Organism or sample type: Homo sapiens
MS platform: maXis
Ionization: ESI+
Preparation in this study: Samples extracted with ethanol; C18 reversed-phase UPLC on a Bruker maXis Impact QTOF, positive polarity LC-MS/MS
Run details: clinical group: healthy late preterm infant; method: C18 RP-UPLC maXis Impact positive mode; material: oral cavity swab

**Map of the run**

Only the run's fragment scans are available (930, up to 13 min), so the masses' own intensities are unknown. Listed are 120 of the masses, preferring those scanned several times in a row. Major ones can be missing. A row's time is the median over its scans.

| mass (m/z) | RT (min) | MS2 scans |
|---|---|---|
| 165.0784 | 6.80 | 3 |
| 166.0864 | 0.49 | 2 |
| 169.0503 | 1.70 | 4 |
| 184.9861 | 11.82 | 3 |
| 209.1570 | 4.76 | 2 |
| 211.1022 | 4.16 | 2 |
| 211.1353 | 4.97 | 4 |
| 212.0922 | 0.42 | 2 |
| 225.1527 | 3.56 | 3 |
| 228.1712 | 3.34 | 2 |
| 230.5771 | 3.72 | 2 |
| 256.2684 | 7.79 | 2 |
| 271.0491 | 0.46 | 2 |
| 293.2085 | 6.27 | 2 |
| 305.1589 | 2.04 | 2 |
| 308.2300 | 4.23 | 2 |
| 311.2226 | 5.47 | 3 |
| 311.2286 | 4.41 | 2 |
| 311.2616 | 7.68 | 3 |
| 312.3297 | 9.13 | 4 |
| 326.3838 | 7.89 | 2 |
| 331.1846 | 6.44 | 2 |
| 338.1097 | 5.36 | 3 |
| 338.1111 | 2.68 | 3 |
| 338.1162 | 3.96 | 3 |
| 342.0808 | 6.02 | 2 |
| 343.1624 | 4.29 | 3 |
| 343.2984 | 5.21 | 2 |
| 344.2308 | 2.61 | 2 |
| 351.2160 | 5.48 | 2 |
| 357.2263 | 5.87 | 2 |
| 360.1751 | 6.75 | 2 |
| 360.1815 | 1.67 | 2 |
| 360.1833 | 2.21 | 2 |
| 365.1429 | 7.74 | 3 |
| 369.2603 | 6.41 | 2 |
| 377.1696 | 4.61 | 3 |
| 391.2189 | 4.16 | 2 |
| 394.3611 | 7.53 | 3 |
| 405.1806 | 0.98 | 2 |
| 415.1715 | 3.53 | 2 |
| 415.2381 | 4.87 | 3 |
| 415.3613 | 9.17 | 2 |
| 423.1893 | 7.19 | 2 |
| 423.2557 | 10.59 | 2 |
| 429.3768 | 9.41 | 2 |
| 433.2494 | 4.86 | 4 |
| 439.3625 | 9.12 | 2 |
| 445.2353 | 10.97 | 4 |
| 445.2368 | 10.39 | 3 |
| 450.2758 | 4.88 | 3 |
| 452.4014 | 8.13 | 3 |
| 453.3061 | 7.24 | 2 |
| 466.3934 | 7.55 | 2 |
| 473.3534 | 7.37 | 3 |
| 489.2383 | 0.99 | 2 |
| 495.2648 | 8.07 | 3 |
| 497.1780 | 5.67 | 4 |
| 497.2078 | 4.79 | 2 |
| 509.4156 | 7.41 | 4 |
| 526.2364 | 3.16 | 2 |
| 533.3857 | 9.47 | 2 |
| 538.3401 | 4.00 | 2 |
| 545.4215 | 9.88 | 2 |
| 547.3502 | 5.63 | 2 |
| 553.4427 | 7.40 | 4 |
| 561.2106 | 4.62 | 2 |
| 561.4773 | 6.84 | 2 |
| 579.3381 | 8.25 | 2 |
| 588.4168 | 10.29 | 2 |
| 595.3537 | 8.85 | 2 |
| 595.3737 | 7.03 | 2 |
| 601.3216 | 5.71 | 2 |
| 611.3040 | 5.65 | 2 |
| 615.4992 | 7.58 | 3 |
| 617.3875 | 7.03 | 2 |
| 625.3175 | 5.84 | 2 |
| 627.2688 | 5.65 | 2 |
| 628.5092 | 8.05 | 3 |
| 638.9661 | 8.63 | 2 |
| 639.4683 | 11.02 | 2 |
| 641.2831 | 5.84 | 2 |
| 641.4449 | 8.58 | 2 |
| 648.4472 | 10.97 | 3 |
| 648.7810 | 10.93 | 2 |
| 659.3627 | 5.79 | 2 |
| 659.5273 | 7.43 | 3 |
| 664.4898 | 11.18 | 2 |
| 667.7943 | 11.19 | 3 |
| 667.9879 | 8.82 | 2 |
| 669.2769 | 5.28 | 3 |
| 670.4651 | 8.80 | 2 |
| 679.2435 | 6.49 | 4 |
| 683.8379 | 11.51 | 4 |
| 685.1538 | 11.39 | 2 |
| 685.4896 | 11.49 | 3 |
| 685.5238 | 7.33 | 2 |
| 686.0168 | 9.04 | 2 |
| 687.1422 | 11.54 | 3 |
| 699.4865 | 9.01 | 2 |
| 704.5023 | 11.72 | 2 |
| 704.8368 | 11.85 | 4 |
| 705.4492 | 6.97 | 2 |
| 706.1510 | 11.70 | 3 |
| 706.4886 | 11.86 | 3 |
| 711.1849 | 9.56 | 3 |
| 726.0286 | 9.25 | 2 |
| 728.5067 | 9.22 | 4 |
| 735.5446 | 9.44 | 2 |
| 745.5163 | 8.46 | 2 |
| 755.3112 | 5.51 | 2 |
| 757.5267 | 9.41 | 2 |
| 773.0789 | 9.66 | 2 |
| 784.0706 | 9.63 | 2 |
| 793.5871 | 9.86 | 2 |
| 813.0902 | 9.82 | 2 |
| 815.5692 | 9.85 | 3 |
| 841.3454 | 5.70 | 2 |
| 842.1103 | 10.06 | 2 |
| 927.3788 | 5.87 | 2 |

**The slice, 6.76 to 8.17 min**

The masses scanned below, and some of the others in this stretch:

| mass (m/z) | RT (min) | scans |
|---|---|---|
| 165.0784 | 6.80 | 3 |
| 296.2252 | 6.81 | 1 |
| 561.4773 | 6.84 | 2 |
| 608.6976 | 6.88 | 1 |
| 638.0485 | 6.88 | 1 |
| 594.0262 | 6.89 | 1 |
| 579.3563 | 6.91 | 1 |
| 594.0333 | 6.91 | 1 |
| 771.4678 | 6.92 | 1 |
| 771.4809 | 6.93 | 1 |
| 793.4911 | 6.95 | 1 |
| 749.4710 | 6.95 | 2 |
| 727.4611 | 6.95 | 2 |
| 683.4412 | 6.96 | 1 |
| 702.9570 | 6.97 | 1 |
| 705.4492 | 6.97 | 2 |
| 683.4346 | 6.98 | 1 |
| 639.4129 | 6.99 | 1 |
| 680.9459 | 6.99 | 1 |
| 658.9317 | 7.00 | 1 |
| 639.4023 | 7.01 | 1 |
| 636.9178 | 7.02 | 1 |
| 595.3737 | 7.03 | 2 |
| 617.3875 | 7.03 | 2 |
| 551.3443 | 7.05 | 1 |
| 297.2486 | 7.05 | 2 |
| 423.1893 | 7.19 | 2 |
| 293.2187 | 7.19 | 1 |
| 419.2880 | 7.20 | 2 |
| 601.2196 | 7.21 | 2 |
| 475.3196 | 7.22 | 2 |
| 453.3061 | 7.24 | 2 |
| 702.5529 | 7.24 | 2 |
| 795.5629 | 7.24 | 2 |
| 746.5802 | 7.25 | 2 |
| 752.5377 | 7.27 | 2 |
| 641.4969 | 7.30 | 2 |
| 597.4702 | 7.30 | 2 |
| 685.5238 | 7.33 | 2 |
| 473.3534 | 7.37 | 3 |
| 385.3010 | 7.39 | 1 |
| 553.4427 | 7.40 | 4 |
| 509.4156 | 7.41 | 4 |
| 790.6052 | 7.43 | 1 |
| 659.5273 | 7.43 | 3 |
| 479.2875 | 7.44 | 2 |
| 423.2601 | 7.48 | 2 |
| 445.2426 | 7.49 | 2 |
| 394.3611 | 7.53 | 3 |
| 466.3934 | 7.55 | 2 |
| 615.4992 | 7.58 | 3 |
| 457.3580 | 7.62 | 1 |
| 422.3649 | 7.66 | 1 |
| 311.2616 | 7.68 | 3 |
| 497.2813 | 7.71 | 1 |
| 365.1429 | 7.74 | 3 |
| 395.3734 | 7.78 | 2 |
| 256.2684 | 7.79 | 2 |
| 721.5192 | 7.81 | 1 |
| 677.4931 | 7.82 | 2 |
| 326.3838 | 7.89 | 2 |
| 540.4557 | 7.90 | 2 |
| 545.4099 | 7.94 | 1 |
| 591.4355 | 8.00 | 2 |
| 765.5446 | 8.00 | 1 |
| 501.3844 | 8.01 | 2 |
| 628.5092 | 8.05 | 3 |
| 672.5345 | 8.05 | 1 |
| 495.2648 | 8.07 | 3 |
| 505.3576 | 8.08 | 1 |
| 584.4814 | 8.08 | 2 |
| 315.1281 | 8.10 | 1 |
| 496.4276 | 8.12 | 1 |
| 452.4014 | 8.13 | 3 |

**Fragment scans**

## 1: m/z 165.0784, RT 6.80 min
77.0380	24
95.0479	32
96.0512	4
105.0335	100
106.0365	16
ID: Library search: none. Candidate ion formulas, none certain: C7H9N4O+, score 0.71.

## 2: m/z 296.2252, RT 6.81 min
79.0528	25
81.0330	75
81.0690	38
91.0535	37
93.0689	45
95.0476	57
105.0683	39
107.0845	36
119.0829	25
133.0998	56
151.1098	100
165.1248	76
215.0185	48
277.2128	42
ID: Tentative composition C17H30NO3+. A better scan would help confirm this.
Fragment ions: m/z 133.0998 C10H13+ (C7H17NO3 lost) | m/z 107.0845 C8H11+ (C9H19NO3 lost) | m/z 105.0683 C8H9+ (C9H21NO3 lost) | m/z 95.0476 C6H7O+ | m/z 93.0689 C7H9+ | m/z 91.0535 C7H7+ | m/z 81.0690 C6H9+ | m/z 81.0330 C5H5O+ | m/z 79.0528 C6H7+

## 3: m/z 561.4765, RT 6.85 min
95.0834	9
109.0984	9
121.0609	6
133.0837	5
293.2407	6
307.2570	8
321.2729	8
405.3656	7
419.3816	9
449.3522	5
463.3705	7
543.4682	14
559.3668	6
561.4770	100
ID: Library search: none. No confident formula. Losses from the precursor: H2O to 543.4682.

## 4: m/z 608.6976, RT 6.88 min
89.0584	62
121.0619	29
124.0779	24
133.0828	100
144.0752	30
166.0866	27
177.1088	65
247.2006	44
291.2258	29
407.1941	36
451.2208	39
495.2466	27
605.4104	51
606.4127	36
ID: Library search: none. No confident formula. Low-mass fragments fit 124.0779 C7H10NO+, 89.0584 C4H9O2+.

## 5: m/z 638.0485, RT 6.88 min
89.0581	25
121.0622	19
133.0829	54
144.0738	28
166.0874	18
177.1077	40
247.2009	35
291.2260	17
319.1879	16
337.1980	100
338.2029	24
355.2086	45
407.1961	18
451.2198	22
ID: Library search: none. No confident formula. Low-mass fragments fit 89.0581 C4H9O2+.

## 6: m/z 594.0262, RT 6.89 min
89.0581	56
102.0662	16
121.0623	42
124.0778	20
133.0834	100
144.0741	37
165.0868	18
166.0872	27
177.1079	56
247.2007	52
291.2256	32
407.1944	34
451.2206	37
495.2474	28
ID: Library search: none. No confident formula. Low-mass fragments fit 124.0778 C7H10NO+, 89.0581 C4H9O2+.

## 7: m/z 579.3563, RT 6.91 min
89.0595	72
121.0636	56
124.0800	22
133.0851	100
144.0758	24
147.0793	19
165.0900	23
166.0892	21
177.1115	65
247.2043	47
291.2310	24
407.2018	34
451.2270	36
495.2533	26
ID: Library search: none. No confident formula. Low-mass fragments fit 89.0595 C4H9O2+.

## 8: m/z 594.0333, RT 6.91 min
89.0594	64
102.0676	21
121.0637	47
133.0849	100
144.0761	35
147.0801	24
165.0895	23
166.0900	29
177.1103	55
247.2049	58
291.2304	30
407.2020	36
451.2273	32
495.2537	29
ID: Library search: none. No confident formula. Low-mass fragments fit 89.0594 C4H9O2+.

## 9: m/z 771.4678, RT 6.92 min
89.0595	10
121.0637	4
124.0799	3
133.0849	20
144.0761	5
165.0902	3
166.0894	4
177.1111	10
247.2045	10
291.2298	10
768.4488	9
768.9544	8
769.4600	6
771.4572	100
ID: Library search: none. No confident formula. Low-mass fragments fit 89.0595 C4H9O2+.

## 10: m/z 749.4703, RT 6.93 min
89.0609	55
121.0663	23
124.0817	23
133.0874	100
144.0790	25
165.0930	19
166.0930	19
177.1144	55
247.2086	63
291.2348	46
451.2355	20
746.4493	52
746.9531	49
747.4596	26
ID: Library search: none. No confident formula. Low-mass fragments fit 89.0609 C4H9O2+.

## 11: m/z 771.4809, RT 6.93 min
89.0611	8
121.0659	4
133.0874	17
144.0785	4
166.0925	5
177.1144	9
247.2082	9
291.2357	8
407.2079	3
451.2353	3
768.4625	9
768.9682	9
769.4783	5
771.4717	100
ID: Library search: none. No confident formula. Low-mass fragments fit 89.0611 C4H9O2+.

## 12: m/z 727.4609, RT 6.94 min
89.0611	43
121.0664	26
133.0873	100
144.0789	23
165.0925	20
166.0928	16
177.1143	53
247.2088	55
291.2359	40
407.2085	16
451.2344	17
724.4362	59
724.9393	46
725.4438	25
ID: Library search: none. No confident formula. Low-mass fragments fit 89.0611 C4H9O2+.

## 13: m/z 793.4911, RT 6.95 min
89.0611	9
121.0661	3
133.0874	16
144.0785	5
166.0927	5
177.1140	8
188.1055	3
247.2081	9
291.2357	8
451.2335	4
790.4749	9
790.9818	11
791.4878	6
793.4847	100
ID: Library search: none. No confident formula. Low-mass fragments fit 89.0611 C4H9O2+.

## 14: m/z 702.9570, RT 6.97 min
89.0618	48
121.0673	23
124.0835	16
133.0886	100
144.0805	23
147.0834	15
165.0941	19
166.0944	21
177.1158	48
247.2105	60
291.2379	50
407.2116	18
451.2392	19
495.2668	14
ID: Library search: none. No confident formula. Low-mass fragments fit 89.0618 C4H9O2+.

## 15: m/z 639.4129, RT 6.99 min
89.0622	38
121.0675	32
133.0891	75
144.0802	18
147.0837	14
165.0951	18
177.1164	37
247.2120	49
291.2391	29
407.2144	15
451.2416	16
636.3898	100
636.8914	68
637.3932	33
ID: Tentative composition C33H60NaO10+. A better scan would help confirm this.

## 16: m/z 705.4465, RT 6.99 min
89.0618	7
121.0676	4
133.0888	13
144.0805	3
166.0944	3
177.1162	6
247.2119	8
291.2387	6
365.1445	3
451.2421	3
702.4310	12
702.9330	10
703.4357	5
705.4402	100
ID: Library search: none. No confident formula. Low-mass fragments fit 89.0618 C4H9O2+.

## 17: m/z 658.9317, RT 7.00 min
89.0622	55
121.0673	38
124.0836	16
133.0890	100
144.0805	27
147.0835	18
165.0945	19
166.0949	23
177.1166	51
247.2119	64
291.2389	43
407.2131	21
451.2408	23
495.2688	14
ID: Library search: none. No confident formula.

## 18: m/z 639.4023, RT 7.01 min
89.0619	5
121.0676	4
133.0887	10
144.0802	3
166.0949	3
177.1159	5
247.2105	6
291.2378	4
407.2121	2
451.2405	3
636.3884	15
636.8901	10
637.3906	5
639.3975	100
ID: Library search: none. No confident formula. Low-mass fragments fit 89.0619 C4H9O2+.

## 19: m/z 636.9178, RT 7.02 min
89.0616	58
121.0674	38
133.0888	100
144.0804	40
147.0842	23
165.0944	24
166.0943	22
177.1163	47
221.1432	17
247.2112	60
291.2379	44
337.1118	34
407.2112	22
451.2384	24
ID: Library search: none. No confident formula. Low-mass fragments fit 89.0616 C4H9O2+.

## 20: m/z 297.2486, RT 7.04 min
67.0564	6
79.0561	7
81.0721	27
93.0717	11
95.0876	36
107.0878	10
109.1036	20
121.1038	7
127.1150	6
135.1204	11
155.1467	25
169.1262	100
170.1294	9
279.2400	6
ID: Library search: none. No confident formula. Low-mass fragments fit 95.0876 C7H11+, 93.0717 C7H9+, 79.0561 C6H7+.

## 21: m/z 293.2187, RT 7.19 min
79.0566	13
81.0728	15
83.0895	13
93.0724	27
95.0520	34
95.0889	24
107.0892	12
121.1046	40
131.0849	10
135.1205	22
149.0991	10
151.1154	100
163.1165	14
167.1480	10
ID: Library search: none. No confident formula.

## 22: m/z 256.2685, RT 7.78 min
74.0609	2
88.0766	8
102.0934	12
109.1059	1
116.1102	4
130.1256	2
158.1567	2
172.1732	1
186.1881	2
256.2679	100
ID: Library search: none. No confident formula. Low-mass fragments fit 102.0934 C5H12NO+.

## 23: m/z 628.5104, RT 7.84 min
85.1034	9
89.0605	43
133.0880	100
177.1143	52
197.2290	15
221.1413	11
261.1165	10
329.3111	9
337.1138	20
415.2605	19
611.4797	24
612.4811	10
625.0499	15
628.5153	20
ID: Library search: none. No confident formula. Losses from the precursor: NH3 to 611.4797. Low-mass fragments fit 89.0605 C4H9O2+.

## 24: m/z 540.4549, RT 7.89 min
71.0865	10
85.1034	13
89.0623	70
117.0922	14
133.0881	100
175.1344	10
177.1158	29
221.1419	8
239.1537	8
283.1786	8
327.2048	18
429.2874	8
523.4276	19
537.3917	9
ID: Tentative composition C28H62NO8+. A better scan would help confirm this.
Fragment ions: m/z 523.4276 C28H59O8+ (NH3 lost) | m/z 327.2048 C14H31O8+ | m/z 175.1344 C9H19O3+ | m/z 117.0922 C6H13O2+ | m/z 71.0865 C5H11+

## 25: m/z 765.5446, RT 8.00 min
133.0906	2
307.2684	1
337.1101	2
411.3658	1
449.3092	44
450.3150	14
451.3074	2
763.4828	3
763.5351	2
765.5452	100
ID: Tentative composition C42H79NaO8P+. Another ion of the same compound would help confirm this.

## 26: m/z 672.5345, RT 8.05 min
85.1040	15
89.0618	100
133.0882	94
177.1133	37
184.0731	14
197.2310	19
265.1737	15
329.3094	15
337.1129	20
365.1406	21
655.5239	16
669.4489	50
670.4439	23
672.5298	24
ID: Tentative composition C34H74NO11+. A better scan would help confirm this.
Fragment ions: m/z 672.5298 C34H74NO11+ precursor | m/z 177.1133 C8H17O4+ | m/z 89.0618 C4H9O2+

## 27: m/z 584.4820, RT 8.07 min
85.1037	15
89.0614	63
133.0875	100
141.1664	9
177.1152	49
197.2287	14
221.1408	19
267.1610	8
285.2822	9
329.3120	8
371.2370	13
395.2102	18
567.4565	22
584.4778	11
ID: Tentative composition C30H66NO9+. A better scan would help confirm this.
Fragment ions: m/z 584.4778 C30H66NO9+ precursor | m/z 285.2822 C18H37O2+ | m/z 267.1610 C15H23O4+ | m/z 221.1408 C10H21O5+ | m/z 197.2287 C14H29+ | m/z 133.0875 C6H13O3+ | m/z 89.0614 C4H9O2+

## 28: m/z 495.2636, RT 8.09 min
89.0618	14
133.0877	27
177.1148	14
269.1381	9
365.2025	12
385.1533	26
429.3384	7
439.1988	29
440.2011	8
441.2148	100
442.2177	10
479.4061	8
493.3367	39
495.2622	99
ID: Tentative composition C30H40O4P+. A better scan would help confirm this.

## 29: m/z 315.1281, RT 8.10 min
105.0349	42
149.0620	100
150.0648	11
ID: [M+H]+ of C18H18O5; probably Diethylene glycol dibenzoate, O=C(OCCOCCOC(=O)c1ccccc1)c1ccccc1 or a near isomer.
Fragment ions: m/z 149.0620 C9H9O2+ (C9H10O3 lost) | m/z 105.0349 C7H5O+
Candidates for C18H18O5 [M+H]+, with the chance of each: 45% Diethylene glycol dibenzoate, O=C(OCCOCCOC(=O)c1ccccc1)c1ccccc1 | 55% not listed

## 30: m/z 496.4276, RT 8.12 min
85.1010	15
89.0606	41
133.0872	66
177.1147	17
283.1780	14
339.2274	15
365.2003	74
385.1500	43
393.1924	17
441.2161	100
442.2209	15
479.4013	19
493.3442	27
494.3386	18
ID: Tentative composition C26H58NO7+. A better scan would help confirm this. Much of the strong signal is not assigned to this ion.

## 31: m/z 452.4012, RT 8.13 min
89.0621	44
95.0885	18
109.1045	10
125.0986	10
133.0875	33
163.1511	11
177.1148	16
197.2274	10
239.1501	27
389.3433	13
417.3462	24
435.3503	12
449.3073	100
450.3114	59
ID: Tentative composition C24H54NO6+. A better scan would help confirm this. Much of the strong signal is not assigned to this ion.

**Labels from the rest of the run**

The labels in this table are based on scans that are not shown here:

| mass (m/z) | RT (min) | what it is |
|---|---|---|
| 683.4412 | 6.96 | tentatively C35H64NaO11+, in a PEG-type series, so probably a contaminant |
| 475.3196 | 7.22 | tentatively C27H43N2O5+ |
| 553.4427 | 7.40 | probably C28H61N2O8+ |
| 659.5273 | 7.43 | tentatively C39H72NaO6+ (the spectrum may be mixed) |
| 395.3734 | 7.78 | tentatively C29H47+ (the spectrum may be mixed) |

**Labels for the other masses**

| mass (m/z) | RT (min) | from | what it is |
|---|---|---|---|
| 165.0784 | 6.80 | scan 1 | unknown |
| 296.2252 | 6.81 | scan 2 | tentatively C17H30NO3+ |
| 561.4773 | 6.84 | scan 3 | unknown |
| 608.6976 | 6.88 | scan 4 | unknown |
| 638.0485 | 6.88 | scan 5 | unknown |
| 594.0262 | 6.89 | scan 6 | unknown |
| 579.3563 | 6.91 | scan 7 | unknown |
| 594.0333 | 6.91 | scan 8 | unknown |
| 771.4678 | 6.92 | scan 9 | unknown |
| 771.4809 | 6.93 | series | probably a PEG-type polymer or detergent, one of a series with steps of C2H4O |
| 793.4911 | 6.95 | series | probably a PEG-type polymer or detergent, one of a series with steps of C2H4O |
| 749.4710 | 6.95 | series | probably a PEG-type polymer or detergent, one of a series with steps of C2H4O |
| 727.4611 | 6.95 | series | probably a PEG-type polymer or detergent, one of a series with steps of C2H4O |
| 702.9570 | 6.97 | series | probably a PEG-type polymer or detergent, one of a series with steps of C2H4O |
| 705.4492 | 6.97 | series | probably a PEG-type polymer or detergent, one of a series with steps of C2H4O |
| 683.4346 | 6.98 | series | probably a PEG-type polymer or detergent, one of a series with steps of C2H4O |
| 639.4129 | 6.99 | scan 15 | tentatively C33H60NaO10+ |
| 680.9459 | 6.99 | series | probably a PEG-type polymer or detergent, one of a series with steps of C2H4O |
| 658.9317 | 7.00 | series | probably a PEG-type polymer or detergent, one of a series with steps of C2H4O |
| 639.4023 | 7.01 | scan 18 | unknown |
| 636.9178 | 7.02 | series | probably a PEG-type polymer or detergent, one of a series with steps of C2H4O |
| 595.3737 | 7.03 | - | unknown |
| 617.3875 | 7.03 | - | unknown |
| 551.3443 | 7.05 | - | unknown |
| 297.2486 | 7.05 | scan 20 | unknown |
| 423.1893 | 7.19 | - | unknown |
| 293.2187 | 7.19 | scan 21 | unknown |
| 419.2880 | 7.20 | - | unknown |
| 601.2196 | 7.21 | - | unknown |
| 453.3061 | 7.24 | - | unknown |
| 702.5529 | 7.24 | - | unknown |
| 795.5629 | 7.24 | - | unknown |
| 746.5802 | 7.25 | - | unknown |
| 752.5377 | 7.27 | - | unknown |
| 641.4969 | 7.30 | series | probably a PEG-type polymer or detergent, one of a series with steps of C2H4O |
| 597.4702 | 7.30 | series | probably a PEG-type polymer or detergent, one of a series with steps of C2H4O |
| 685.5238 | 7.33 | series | probably a PEG-type polymer or detergent, one of a series with steps of C2H4O |
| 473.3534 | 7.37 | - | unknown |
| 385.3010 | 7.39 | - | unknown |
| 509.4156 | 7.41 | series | probably a PEG-type polymer or detergent, one of a series with steps of C2H4O |
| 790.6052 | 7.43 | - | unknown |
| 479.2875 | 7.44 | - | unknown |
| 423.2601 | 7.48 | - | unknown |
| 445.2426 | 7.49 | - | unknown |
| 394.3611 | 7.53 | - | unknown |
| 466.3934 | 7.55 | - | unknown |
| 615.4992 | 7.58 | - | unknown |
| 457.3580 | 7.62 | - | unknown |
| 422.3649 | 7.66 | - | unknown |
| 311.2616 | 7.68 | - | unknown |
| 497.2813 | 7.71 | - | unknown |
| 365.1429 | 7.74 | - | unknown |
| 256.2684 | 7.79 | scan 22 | unknown |
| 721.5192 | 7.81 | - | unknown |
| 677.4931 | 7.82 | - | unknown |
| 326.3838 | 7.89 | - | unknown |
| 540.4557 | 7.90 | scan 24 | tentatively C28H62NO8+, in a PEG-type series, so probably a contaminant |
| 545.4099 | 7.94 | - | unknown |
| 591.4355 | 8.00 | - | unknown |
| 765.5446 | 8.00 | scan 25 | tentatively C42H79NaO8P+ |
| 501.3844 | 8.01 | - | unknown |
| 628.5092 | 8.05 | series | probably a PEG-type polymer or detergent, one of a series with steps of C2H4O |
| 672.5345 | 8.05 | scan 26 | tentatively C34H74NO11+, in a PEG-type series, so probably a contaminant |
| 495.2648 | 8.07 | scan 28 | tentatively C30H40O4P+ |
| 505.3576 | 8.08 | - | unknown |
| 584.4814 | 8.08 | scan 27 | tentatively C30H66NO9+, in a PEG-type series, so probably a contaminant |
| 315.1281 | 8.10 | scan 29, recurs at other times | likely Diethylene glycol dibenzoate or an isomer, C18H18O5 [M+H]+, usually a lab contaminant (perhaps background, or a peak's tail) |
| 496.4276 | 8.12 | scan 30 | tentatively C26H58NO7+ (the spectrum may be mixed), in a PEG-type series, so probably a contaminant |
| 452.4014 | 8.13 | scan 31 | tentatively C24H54NO6+ (the spectrum may be mixed), in a PEG-type series, so probably a contaminant |